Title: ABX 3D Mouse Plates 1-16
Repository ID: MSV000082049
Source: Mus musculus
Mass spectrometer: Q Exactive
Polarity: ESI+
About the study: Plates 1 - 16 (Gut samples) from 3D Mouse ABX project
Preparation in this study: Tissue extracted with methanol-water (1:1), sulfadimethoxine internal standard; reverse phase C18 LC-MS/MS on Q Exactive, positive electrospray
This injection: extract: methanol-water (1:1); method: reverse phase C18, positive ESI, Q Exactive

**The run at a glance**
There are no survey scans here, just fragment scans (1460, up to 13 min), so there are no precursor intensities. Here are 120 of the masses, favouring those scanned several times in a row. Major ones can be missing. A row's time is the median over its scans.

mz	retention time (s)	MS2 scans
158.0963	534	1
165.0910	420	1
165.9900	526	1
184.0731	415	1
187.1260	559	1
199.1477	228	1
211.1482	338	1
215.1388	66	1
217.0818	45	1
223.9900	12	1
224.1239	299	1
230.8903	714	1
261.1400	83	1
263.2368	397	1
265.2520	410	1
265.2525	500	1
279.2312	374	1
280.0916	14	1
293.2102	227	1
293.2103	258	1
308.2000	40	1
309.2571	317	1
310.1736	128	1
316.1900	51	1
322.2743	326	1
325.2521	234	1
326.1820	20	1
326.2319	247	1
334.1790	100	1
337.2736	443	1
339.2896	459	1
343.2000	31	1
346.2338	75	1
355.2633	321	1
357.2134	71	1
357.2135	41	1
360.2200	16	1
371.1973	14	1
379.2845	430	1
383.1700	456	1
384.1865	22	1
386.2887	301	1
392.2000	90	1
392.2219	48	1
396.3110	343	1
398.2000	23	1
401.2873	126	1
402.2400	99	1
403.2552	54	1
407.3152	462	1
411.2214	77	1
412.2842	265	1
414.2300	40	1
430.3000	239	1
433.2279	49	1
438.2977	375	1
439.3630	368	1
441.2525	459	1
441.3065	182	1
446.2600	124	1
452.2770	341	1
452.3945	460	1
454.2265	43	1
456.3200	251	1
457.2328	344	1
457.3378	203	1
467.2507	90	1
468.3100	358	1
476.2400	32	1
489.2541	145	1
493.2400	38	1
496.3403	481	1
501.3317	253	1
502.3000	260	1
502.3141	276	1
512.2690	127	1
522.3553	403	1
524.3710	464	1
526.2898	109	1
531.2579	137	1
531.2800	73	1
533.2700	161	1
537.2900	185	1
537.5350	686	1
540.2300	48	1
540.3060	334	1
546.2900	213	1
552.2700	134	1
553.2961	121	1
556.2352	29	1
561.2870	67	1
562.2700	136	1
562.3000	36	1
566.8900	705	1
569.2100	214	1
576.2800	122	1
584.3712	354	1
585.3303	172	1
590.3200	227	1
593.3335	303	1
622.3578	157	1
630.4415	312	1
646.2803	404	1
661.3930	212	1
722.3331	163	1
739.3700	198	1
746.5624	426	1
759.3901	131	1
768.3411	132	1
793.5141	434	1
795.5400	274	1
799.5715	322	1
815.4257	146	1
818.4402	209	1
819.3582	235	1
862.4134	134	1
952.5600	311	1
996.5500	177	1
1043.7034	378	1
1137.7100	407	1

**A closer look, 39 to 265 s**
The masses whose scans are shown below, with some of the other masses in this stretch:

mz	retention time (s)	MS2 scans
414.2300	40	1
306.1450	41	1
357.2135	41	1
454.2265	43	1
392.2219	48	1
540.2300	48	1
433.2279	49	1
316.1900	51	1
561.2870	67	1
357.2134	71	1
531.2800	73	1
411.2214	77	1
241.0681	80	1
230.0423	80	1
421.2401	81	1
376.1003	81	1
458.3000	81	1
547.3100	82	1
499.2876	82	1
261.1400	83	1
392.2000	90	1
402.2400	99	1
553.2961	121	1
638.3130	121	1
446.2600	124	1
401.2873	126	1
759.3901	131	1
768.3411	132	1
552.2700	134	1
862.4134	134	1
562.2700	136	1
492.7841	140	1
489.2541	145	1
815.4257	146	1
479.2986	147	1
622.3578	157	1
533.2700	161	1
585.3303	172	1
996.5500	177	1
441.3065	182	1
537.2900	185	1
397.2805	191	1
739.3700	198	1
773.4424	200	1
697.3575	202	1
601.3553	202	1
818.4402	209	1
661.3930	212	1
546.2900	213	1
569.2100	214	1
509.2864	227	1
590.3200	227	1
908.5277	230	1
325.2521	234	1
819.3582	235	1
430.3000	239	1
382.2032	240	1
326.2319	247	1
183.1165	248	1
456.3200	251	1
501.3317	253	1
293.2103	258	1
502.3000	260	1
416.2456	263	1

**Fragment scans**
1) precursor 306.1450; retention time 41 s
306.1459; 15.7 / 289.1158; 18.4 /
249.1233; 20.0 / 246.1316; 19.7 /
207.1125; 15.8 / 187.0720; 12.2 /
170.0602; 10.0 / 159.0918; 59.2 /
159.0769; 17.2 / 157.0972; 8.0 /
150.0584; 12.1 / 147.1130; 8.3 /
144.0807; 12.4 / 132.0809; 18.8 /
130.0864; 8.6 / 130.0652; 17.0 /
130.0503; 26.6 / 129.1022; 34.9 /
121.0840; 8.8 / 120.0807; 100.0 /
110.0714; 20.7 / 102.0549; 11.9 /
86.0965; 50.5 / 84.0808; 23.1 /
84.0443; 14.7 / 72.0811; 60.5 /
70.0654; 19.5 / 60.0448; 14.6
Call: Ion formula probably C15H20N3O4+.
Peak assignments:
306.1459: C15H20N3O4+ (precursor)
249.1233: C13H17N2O3+ loss of C2H3NO
207.1125: C11H15N2O2+ loss of C4H5NO2
187.0720: C7H11N2O4+ loss of C8H9N
170.0602: C11H8NO+ loss of C4H12N2O3
159.0918: C10H11N2+ loss of C5H9NO4
159.0769: C6H11N2O3+ loss of C9H9NO
157.0972: C7H13N2O2+ loss of C8H7NO2
147.1130: C6H15N2O2+ loss of C9H5NO2
144.0807: C10H10N+ loss of C5H10N2O4
132.0809: C9H10N+ loss of C6H10N2O4
130.0864: C6H12NO2+ loss of C9H8N2O2
130.0652: C9H8N+ loss of C6H12N2O4
130.0503: C5H8NO3+ loss of C10H12N2O
129.1022: C6H13N2O+ loss of C9H7NO3
120.0807: C8H10N+ loss of C7H10N2O4
110.0714: C5H8N3+ loss of C10H12O4
102.0549: C4H8NO2+
86.0965: C5H12N+
84.0808: C5H10N+
84.0443: C4H6NO+
72.0811: C4H10N+
70.0654: C4H8N+
60.0448: C2H6NO+

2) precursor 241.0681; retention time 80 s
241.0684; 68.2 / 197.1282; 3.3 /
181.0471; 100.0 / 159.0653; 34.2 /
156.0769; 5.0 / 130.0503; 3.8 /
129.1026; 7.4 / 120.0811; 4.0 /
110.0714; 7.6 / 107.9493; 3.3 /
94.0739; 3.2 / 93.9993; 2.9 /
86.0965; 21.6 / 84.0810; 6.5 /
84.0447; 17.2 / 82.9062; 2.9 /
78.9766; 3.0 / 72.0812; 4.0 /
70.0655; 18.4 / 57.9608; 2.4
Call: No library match. No formula scored well. Neutral losses: C2H4O2 to 181.0471. Low-mass fragments fit 159.0653 C7H11O4+, 110.0714 C5H8N3+, 84.0447 C4H6NO+, 70.0655 C4H8N+. Often a marker: 84.0447 (glutamate or glutamine fragment), 70.0655 (proline immonium); isomers are possible.

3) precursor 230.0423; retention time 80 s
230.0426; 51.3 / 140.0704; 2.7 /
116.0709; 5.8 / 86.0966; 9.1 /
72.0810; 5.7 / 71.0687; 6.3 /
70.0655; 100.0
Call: The ion is C10H9NNaO4+. This ion alone may not settle the call.

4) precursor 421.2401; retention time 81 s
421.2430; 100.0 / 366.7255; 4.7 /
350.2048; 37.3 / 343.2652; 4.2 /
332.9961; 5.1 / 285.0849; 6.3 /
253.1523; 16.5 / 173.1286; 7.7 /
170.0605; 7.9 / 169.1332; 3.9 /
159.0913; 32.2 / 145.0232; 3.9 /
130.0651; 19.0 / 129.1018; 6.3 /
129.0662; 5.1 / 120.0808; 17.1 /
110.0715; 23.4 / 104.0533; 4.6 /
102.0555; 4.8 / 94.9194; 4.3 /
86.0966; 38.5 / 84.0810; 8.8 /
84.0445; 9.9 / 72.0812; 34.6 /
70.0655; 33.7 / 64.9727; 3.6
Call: Ion formula probably C16H33N6O7+. This ion alone may not settle the call.
Peak assignments:
421.2430: C16H33N6O7+ (precursor)
173.1286: C8H17N2O2+
170.0605: C11H8NO+
169.1332: C9H17N2O+
159.0913: C10H11N2+
130.0651: C9H8N+
129.1018: C6H13N2O+
129.0662: C5H9N2O2+
120.0808: C8H10N+
110.0715: C5H8N3+
102.0555: C4H8NO2+
86.0966: C5H12N+
84.0810: C5H10N+
84.0445: C4H6NO+
72.0812: C4H10N+
70.0655: C4H8N+

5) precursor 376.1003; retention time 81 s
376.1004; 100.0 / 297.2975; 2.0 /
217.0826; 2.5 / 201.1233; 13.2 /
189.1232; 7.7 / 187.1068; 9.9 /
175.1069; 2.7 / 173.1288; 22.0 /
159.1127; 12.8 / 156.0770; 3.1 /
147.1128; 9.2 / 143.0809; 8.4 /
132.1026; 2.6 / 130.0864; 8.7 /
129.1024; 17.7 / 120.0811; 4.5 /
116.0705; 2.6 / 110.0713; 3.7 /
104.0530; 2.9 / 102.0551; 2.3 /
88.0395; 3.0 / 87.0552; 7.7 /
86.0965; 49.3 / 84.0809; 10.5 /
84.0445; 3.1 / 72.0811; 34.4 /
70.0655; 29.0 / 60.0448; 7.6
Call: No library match. No formula scored well. Low-mass fragments fit 173.1288 C8H17N2O2+, 159.1127 C7H15N2O2+, 156.0770 C6H10N3O2+, 147.1128 C6H15N2O2+, 143.0809 C6H11N2O2+, 132.1026 C6H14NO2+, 130.0864 C6H12NO2+, 129.1024 C6H13N2O+, 120.0811 C8H10N+, 116.0705 C5H10NO2+, 110.0713 C5H8N3+, 88.0395 C3H6NO2+, 87.0552 C3H7N2O+, 86.0965 C5H12N+, 84.0809 C5H10N+, 84.0445 C4H6NO+, 72.0811 C4H10N+, 70.0655 C4H8N+, 60.0448 C2H6NO+. Often a marker: 86.0965 (leucine or isoleucine immonium), 84.0809 (lysine or pipecolate immonium), 70.0655 (proline immonium); isomers are possible.

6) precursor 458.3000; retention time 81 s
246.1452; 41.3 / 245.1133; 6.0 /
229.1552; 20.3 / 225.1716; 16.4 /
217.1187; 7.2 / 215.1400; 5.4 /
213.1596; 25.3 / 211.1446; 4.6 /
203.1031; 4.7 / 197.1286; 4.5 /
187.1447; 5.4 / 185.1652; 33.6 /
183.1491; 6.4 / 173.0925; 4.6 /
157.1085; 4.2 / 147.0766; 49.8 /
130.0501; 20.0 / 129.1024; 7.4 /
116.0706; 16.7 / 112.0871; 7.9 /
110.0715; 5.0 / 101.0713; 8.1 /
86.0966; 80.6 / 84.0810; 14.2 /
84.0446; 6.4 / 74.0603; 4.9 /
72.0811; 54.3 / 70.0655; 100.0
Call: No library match. Candidate ion formulas, none certain: C26H40N3O4+ 0.14. Low-mass fragments fit 147.0766 C5H11N2O3+, 130.0501 C5H8NO3+, 129.1024 C6H13N2O+, 116.0706 C5H10NO2+, 112.0871 C5H10N3+, 101.0713 C4H9N2O+, 86.0966 C5H12N+, 84.0810 C5H10N+, 84.0446 C4H6NO+, 72.0811 C4H10N+, 70.0655 C4H8N+. Often a marker: 86.0966 (leucine or isoleucine immonium), 70.0655 (proline immonium); isomers are possible.

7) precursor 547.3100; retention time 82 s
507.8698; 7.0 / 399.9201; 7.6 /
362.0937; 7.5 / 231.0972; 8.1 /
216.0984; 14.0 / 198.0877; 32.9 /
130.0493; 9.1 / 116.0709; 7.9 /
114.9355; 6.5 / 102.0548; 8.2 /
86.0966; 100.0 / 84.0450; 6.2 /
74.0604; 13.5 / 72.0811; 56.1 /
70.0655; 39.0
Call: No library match. No formula scored well. Low-mass fragments fit 130.0493 C5H8NO3+, 116.0709 C5H10NO2+, 102.0548 C4H8NO2+, 86.0966 C5H12N+, 84.0450 C4H6NO+, 74.0604 C3H8NO+, 72.0811 C4H10N+, 70.0655 C4H8N+. Often a marker: 86.0966 (leucine or isoleucine immonium), 70.0655 (proline immonium); isomers are possible.

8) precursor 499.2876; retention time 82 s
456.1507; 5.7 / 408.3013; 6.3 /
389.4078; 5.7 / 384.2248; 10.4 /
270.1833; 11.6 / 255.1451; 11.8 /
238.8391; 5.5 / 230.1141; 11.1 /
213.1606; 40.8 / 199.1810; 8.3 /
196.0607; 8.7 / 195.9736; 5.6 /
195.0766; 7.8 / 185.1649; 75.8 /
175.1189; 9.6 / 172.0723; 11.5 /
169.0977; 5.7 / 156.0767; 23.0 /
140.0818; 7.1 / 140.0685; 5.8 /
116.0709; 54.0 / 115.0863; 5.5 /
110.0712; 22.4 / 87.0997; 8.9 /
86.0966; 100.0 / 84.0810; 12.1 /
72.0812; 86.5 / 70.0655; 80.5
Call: Likely formula C22H38N6O7 ([M+H]+, ion C22H39N6O7+). A better scan would help confirm this.
Peak assignments:
384.2248: C17H30N5O5+ loss of C5H9NO2
255.1451: C11H19N4O3+
230.1141: C9H16N3O4+
213.1606: C11H21N2O2+
199.1810: C11H23N2O+
196.0607: C9H10NO4+
195.0766: C9H11N2O3+
185.1649: C10H21N2O+
175.1189: C6H15N4O2+
172.0723: C6H10N3O3+
169.0977: C8H13N2O2+
156.0767: C6H10N3O2+
140.0818: C6H10N3O+
116.0709: C5H10NO2+
115.0863: C5H11N2O+
110.0712: C5H8N3+
86.0966: C5H12N+
84.0810: C5H10N+
72.0812: C4H10N+
70.0655: C4H8N+

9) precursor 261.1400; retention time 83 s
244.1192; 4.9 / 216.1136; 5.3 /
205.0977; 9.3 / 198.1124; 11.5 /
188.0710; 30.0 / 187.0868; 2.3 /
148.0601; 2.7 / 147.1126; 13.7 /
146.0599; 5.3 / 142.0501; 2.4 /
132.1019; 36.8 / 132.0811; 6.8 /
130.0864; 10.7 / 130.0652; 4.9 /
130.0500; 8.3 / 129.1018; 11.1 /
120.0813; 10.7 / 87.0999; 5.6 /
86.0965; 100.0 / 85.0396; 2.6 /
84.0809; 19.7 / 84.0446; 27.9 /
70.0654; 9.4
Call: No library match. No formula scored well. Low-mass fragments fit 147.1126 C6H15N2O2+, 130.0864 C6H12NO2+, 86.0965 C5H12N+, 84.0809 C5H10N+, 84.0446 C4H6NO+, 70.0654 C4H8N+. Often a marker: 86.0965 (leucine or isoleucine immonium), 84.0809 (lysine or pipecolate immonium), 84.0446 (glutamate or glutamine fragment); isomers are possible.

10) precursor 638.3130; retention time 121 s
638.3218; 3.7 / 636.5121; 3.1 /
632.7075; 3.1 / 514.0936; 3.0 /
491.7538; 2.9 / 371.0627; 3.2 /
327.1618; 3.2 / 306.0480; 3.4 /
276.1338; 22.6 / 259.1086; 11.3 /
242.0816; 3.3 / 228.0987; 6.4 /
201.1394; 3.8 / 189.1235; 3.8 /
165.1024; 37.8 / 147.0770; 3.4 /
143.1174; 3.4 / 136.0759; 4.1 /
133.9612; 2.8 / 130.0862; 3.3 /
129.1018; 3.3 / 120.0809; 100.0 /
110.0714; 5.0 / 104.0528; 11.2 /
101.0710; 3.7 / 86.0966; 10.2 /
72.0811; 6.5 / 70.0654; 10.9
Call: Likely formula C26H45N7O10 ([M+Na]+, ion C26H45N7NaO10+). This ion alone may not settle the call.
Peak assignments:
276.1338: C14H18N3O3+
165.1024: C9H13N2O+
136.0759: C8H10NO+
120.0809: C8H10N+
110.0714: C5H8N3+
86.0966: C5H12N+
72.0811: C4H10N+
70.0654: C4H8N+

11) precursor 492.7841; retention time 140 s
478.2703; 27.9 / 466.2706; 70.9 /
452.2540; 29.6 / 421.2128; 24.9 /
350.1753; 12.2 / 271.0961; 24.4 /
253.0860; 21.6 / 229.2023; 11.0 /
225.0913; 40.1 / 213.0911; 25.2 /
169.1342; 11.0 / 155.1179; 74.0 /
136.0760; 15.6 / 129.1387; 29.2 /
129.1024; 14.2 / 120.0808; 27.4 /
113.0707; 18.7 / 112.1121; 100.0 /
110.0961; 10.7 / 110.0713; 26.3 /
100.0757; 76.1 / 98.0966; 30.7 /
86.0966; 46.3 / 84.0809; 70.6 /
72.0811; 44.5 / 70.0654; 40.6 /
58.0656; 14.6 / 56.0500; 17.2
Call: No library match. No formula scored well. Low-mass fragments fit 169.1342 C9H17N2O+, 155.1179 C8H15N2O+, 136.0760 C8H10NO+, 129.1387 C7H17N2+, 129.1024 C6H13N2O+, 120.0808 C8H10N+, 113.0707 C5H9N2O+, 112.1121 C7H14N+, 110.0961 C7H12N+, 110.0713 C5H8N3+, 100.0757 C5H10NO+, 98.0966 C6H12N+, 86.0966 C5H12N+, 84.0809 C5H10N+, 72.0811 C4H10N+, 70.0654 C4H8N+, 58.0656 C3H8N+, 56.0500 C3H6N+. Often a marker: 136.0760 (tyrosine immonium), 120.0808 (phenylalanine immonium), 110.0713 (histidine immonium); isomers are possible.

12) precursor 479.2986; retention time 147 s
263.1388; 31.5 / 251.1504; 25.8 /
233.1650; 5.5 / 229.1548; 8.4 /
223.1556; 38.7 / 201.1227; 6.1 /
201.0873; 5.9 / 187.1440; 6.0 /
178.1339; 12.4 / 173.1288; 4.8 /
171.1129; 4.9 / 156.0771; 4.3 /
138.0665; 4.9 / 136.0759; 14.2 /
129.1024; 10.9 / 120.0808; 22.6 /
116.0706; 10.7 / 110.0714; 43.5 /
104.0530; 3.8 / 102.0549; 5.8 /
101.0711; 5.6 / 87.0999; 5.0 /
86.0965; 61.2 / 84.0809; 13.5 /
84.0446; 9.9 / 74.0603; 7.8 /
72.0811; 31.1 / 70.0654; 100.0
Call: Likely formula C23H38N6O5 ([M+H]+, ion C23H39N6O5+).
Peak assignments:
263.1388: C14H19N2O3+
251.1504: C12H19N4O2+
233.1650: C14H21N2O+
229.1548: C11H21N2O3+
223.1556: C11H19N4O+
201.1227: C9H17N2O3+
201.0873: C8H13N2O4+
187.1440: C9H19N2O2+
178.1339: C10H16N3+
173.1288: C8H17N2O2+
171.1129: C8H15N2O2+
156.0771: C6H10N3O2+
138.0665: C6H8N3O+
136.0759: C8H10NO+
129.1024: C6H13N2O+
120.0808: C8H10N+
116.0706: C5H10NO2+
110.0714: C5H8N3+
102.0549: C4H8NO2+
101.0711: C4H9N2O+
86.0965: C5H12N+
84.0809: C5H10N+
84.0446: C4H6NO+
74.0603: C3H8NO+
72.0811: C4H10N+
70.0654: C4H8N+

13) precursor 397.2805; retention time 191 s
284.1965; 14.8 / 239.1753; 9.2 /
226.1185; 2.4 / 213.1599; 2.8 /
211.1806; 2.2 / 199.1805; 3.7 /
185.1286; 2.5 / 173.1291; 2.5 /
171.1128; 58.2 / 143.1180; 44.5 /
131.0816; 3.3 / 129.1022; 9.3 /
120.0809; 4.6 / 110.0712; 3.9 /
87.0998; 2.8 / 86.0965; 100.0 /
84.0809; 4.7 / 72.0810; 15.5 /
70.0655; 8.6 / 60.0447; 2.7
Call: The ion is C20H37N4O4+. This ion alone may not settle the call.
Peak assignments:
284.1965: C14H26N3O3+ loss of C6H11NO
239.1753: C13H23N2O2+ loss of C7H14N2O2
171.1128: C8H15N2O2+
143.1180: C7H15N2O+
129.1022: C6H13N2O+
120.0809: C8H10N+
86.0965: C5H12N+
84.0809: C5H10N+
72.0810: C4H10N+
70.0655: C4H8N+

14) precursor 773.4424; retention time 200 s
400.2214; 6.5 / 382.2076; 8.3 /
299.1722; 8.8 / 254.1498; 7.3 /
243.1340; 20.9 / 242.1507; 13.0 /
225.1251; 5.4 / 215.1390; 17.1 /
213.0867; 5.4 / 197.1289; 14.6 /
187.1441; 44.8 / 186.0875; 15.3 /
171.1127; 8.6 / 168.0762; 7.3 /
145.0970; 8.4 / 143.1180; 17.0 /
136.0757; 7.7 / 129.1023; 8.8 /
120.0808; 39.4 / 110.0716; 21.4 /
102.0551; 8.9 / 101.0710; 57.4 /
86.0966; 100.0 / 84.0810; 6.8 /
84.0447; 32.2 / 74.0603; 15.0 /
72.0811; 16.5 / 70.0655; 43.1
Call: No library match. No formula scored well. Low-mass fragments fit 171.1127 C8H15N2O2+, 168.0762 C7H10N3O2+, 145.0970 C6H13N2O2+, 143.1180 C7H15N2O+, 136.0757 C8H10NO+, 129.1023 C6H13N2O+, 120.0808 C8H10N+, 102.0551 C4H8NO2+, 101.0710 C4H9N2O+, 86.0966 C5H12N+, 84.0810 C5H10N+, 84.0447 C4H6NO+, 74.0603 C3H8NO+, 72.0811 C4H10N+, 70.0655 C4H8N+. Often a marker: 120.0808 (phenylalanine immonium), 86.0966 (leucine or isoleucine immonium), 84.0447 (glutamate or glutamine fragment); isomers are possible.

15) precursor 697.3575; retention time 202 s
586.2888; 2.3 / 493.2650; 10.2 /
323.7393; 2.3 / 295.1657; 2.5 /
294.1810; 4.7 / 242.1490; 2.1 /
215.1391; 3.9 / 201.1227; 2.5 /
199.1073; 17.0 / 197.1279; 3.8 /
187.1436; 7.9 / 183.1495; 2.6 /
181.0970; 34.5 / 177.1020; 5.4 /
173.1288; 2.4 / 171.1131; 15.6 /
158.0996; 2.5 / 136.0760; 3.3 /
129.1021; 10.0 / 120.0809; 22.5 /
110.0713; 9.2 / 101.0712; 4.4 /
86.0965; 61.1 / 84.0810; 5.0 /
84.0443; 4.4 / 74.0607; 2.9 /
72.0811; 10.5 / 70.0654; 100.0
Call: Likely formula C35H48N6O9 ([M+H]+, ion C35H49N6O9+).
Peak assignments:
493.2650: C24H37N4O7+
294.1810: C15H24N3O3+
199.1073: C9H15N2O3+
187.1436: C9H19N2O2+
181.0970: C9H13N2O2+
177.1020: C10H13N2O+
171.1131: C8H15N2O2+
129.1021: C6H13N2O+
120.0809: C8H10N+
110.0713: C5H8N3+
101.0712: C4H9N2O+
86.0965: C5H12N+
84.0810: C5H10N+
84.0443: C4H6NO+
72.0811: C4H10N+
70.0654: C4H8N+
Structure candidates for C35H48N6O9 [M+H]+, most likely first:
CCC(C)C(NC(=O)C(NC(=O)C1CCCN1C(=O)C(Cc1ccccc1)NC(=O)CN)C(C)O)C(=O)NC(Cc1ccc(O)cc1)C(=O)O (in silico) (0.19)
none of these (0.81)

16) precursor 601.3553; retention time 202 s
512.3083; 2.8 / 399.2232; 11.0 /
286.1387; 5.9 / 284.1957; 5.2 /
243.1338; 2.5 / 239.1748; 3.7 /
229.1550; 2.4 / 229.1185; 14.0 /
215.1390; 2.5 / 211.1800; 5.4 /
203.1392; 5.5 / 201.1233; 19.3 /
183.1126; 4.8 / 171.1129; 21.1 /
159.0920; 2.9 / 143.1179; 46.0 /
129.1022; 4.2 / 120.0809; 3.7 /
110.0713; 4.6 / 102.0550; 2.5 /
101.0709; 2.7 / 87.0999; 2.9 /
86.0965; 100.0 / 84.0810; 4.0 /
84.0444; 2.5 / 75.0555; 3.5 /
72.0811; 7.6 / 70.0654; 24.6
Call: Likely formula C27H48N6O9 ([M+H]+, ion C27H49N6O9+). Likely class: Carboxylic acids and derivatives.
Peak assignments:
399.2232: C18H31N4O6+
229.1185: C10H17N2O4+
211.1800: C12H23N2O+
203.1392: C9H19N2O3+
201.1233: C9H17N2O3+
183.1126: C9H15N2O2+
171.1129: C8H15N2O2+
143.1179: C7H15N2O+
129.1022: C6H13N2O+
110.0713: C5H8N3+
86.0965: C5H12N+
72.0811: C4H10N+
70.0654: C4H8N+

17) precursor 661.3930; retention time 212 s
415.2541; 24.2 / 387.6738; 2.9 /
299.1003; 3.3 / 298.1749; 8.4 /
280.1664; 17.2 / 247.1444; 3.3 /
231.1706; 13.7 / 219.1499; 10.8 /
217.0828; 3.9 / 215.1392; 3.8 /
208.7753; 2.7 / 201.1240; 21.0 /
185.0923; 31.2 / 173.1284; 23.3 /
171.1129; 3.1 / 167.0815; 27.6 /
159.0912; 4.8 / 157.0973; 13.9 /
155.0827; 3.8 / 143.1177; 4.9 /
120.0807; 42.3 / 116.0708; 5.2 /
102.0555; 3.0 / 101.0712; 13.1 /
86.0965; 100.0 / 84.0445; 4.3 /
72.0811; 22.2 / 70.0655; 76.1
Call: Likely formula C33H52N6O8 ([M+H]+, ion C33H53N6O8+).
Peak assignments:
415.2541: C19H35N4O6+
280.1664: C14H22N3O3+
231.1706: C11H23N2O3+
219.1499: C13H19N2O+
201.1240: C9H17N2O3+
185.0923: C8H13N2O3+
173.1284: C8H17N2O2+
167.0815: C8H11N2O2+
159.0912: C10H11N2+
157.0973: C7H13N2O2+
143.1177: C7H15N2O+
120.0807: C8H10N+
116.0708: C5H10NO2+
101.0712: C4H9N2O+
86.0965: C5H12N+
84.0445: C4H6NO+
72.0811: C4H10N+
70.0655: C4H8N+
Structure candidates for C33H52N6O8 [M+H]+, most likely first:
CCC(C)C(NC(=O)C(CO)NC(=O)C1CCCN1C(=O)C(Cc1ccccc1)NC(=O)C(N)C(C)C)C(=O)NC(C(=O)O)C(C)C (in silico) (0.16)
CC(C)CC(NC(=O)C(CO)NC(=O)C1CCCN1C(=O)C(Cc1ccccc1)NC(=O)C(N)C(C)C)C(=O)NC(C(=O)O)C(C)C (in silico) (0.03)
none of these (0.81)

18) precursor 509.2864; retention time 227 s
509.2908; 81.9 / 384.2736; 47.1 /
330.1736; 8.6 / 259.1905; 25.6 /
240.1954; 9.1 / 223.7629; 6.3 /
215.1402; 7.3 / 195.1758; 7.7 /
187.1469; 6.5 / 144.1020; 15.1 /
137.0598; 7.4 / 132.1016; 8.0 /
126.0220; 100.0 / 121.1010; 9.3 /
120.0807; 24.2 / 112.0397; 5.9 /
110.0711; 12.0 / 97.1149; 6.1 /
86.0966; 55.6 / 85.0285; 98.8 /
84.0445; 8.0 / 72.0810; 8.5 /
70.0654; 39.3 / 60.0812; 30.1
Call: Likely formula C23H44N2O8S ([M+H]+, ion C23H45N2O8S+).
Peak assignments:
509.2908: C23H45N2O8S+ (precursor)
384.2736: C21H38NO5+ loss of C2H7NO3S
330.1736: C16H28NO4S+ loss of C7H17NO4
259.1905: C14H27O4+
240.1954: C14H26NO2+
144.1020: C7H14NO2+
137.0598: C8H9O2+
132.1016: C6H14NO2+
126.0220: C2H8NO3S+
121.1010: C9H13+
120.0807: C8H10N+
112.0397: C5H6NO2+
86.0966: C5H12N+
85.0285: C4H5O2+
84.0445: C4H6NO+
72.0810: C4H10N+
70.0654: C4H8N+
60.0812: C3H10N+
Structure candidates for C23H44N2O8S [M+H]+, most likely first:
C[N+](C)(C)CC(CC(=O)[O-])OC(=O)CCCCCCCCCCCCC(=O)NCCS(=O)(=O)O (in silico) (0.22)
none of these (0.78)

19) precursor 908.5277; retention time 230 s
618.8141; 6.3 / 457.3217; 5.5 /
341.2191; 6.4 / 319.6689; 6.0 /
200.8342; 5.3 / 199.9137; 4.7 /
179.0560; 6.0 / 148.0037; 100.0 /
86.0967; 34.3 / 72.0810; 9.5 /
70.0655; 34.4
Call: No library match. No formula scored well. Low-mass fragments fit 86.0967 C5H12N+, 72.0810 C4H10N+, 70.0655 C4H8N+. Often a marker: 86.0967 (leucine or isoleucine immonium), 70.0655 (proline immonium); isomers are possible.

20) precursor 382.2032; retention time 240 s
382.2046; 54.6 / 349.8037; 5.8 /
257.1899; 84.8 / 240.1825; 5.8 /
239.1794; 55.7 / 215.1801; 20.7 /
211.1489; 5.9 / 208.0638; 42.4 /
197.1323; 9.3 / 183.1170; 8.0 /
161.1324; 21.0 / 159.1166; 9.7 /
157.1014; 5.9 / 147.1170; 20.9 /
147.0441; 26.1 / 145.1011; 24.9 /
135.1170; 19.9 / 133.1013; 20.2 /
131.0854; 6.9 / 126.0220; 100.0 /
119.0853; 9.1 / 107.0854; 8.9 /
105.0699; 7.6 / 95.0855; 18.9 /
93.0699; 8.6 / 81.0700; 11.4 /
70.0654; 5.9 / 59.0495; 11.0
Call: The ion is C20H32NO4S+.
Peak assignments:
382.2046: C20H32NO4S+ (precursor)
257.1899: C18H25O+ loss of C2H7NO3S
239.1794: C18H23+
215.1801: C16H23+ loss of C4H9NO4S
211.1489: C16H19+
208.0638: C7H14NO4S+ loss of C13H18
197.1323: C15H17+
183.1170: C14H15+
161.1324: C12H17+
159.1166: C12H15+
157.1014: C12H13+
147.1170: C11H15+
147.0441: C9H7O2+
145.1011: C11H13+
135.1170: C10H15+
133.1013: C10H13+
131.0854: C10H11+
126.0220: C2H8NO3S+
119.0853: C9H11+
107.0854: C8H11+
105.0699: C8H9+
95.0855: C7H11+
93.0699: C7H9+
81.0700: C6H9+
70.0654: C4H8N+
59.0495: C3H7O+

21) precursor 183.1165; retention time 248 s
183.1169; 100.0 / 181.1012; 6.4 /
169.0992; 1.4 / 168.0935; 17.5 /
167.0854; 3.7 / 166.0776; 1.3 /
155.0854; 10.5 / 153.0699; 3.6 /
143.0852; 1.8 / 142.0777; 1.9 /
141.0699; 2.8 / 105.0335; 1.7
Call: The ion is C14H15+.
Peak assignments:
183.1169: C14H15+ (precursor)
168.0935: C13H12+•
167.0854: C13H11+ loss of CH4
155.0854: C12H11+ loss of C2H4
153.0699: C12H9+ loss of C2H6
143.0852: C11H11+ loss of C3H4
142.0777: C11H10+•
141.0699: C11H9+ loss of C3H6

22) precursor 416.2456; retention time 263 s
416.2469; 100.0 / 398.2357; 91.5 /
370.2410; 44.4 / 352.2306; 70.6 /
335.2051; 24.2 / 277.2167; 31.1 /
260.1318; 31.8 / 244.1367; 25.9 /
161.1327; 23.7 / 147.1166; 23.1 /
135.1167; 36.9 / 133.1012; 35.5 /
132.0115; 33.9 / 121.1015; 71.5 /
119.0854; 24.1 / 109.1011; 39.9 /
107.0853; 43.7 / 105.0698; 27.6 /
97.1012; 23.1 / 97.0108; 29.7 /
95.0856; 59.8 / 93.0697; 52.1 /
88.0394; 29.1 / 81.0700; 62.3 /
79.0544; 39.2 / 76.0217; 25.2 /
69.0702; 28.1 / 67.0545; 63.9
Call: The ion is C21H38NO5S+.
Peak assignments:
416.2469: C21H38NO5S+ (precursor)
398.2357: C21H36NO4S+ loss of H2O
370.2410: C20H36NO3S+ loss of CH2O2
352.2306: C20H34NO2S+ loss of CH2O2 + H2O
335.2051: C20H31O2S+
277.2167: C18H29O2+ loss of C3H9NO3S
260.1318: C12H22NO3S+ loss of C9H16O2
244.1367: C12H22NO2S+ loss of C9H16O3
161.1327: C12H17+
147.1166: C11H15+
135.1167: C10H15+
133.1012: C10H13+
132.0115: C4H6NO2S+
121.1015: C9H13+
119.0854: C9H11+
109.1011: C8H13+
107.0853: C8H11+
105.0698: C8H9+
97.1012: C7H13+
97.0108: C5H5S+
95.0856: C7H11+
93.0697: C7H9+
88.0394: C3H6NO2+
81.0700: C6H9+
79.0544: C6H7+
76.0217: C2H6NS+
69.0702: C5H9+
67.0545: C5H7+

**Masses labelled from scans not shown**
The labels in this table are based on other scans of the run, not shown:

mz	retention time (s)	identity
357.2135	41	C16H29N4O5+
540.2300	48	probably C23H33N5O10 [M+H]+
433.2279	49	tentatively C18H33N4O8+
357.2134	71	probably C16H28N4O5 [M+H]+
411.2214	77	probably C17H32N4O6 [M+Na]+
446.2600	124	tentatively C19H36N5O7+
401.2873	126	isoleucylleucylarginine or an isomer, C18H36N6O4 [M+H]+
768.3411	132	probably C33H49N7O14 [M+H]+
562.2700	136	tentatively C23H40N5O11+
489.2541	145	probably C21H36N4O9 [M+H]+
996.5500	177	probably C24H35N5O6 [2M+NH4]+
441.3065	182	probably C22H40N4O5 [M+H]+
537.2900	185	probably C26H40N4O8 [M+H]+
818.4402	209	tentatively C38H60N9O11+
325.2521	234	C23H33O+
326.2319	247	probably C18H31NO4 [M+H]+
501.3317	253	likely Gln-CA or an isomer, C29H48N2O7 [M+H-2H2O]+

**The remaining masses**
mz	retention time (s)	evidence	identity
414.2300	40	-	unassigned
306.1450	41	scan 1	tentatively C15H20N3O4+
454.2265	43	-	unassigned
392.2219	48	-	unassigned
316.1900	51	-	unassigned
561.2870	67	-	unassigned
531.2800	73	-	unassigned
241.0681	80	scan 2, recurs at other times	unassigned (perhaps background, or a peak's tail)
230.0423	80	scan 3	probably C10H9NNaO4+
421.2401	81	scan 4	tentatively C16H33N6O7+
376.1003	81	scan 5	unassigned
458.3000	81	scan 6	unassigned
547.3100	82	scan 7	unassigned
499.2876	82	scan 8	probably C22H38N6O7 [M+H]+
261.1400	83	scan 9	unassigned
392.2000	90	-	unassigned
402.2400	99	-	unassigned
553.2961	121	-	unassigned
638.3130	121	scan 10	probably C26H45N7O10 [M+Na]+
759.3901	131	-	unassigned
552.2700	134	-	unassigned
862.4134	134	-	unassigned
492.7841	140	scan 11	unassigned
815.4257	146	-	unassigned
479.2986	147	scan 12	probably C23H38N6O5 [M+H]+
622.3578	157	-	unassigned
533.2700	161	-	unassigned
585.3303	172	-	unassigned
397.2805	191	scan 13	probably C20H37N4O4+
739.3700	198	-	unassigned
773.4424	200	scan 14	unassigned
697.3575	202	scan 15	probably C35H48N6O9 [M+H]+
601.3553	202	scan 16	probably C27H48N6O9 [M+H]+
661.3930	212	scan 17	probably C33H52N6O8 [M+H]+
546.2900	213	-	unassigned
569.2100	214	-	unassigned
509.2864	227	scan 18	probably C23H44N2O8S [M+H]+
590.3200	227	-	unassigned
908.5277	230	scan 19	unassigned
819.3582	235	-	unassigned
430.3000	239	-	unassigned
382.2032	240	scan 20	C20H32NO4S+
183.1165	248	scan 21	C14H15+
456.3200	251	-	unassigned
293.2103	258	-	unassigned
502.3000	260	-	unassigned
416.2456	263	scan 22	C21H38NO5S+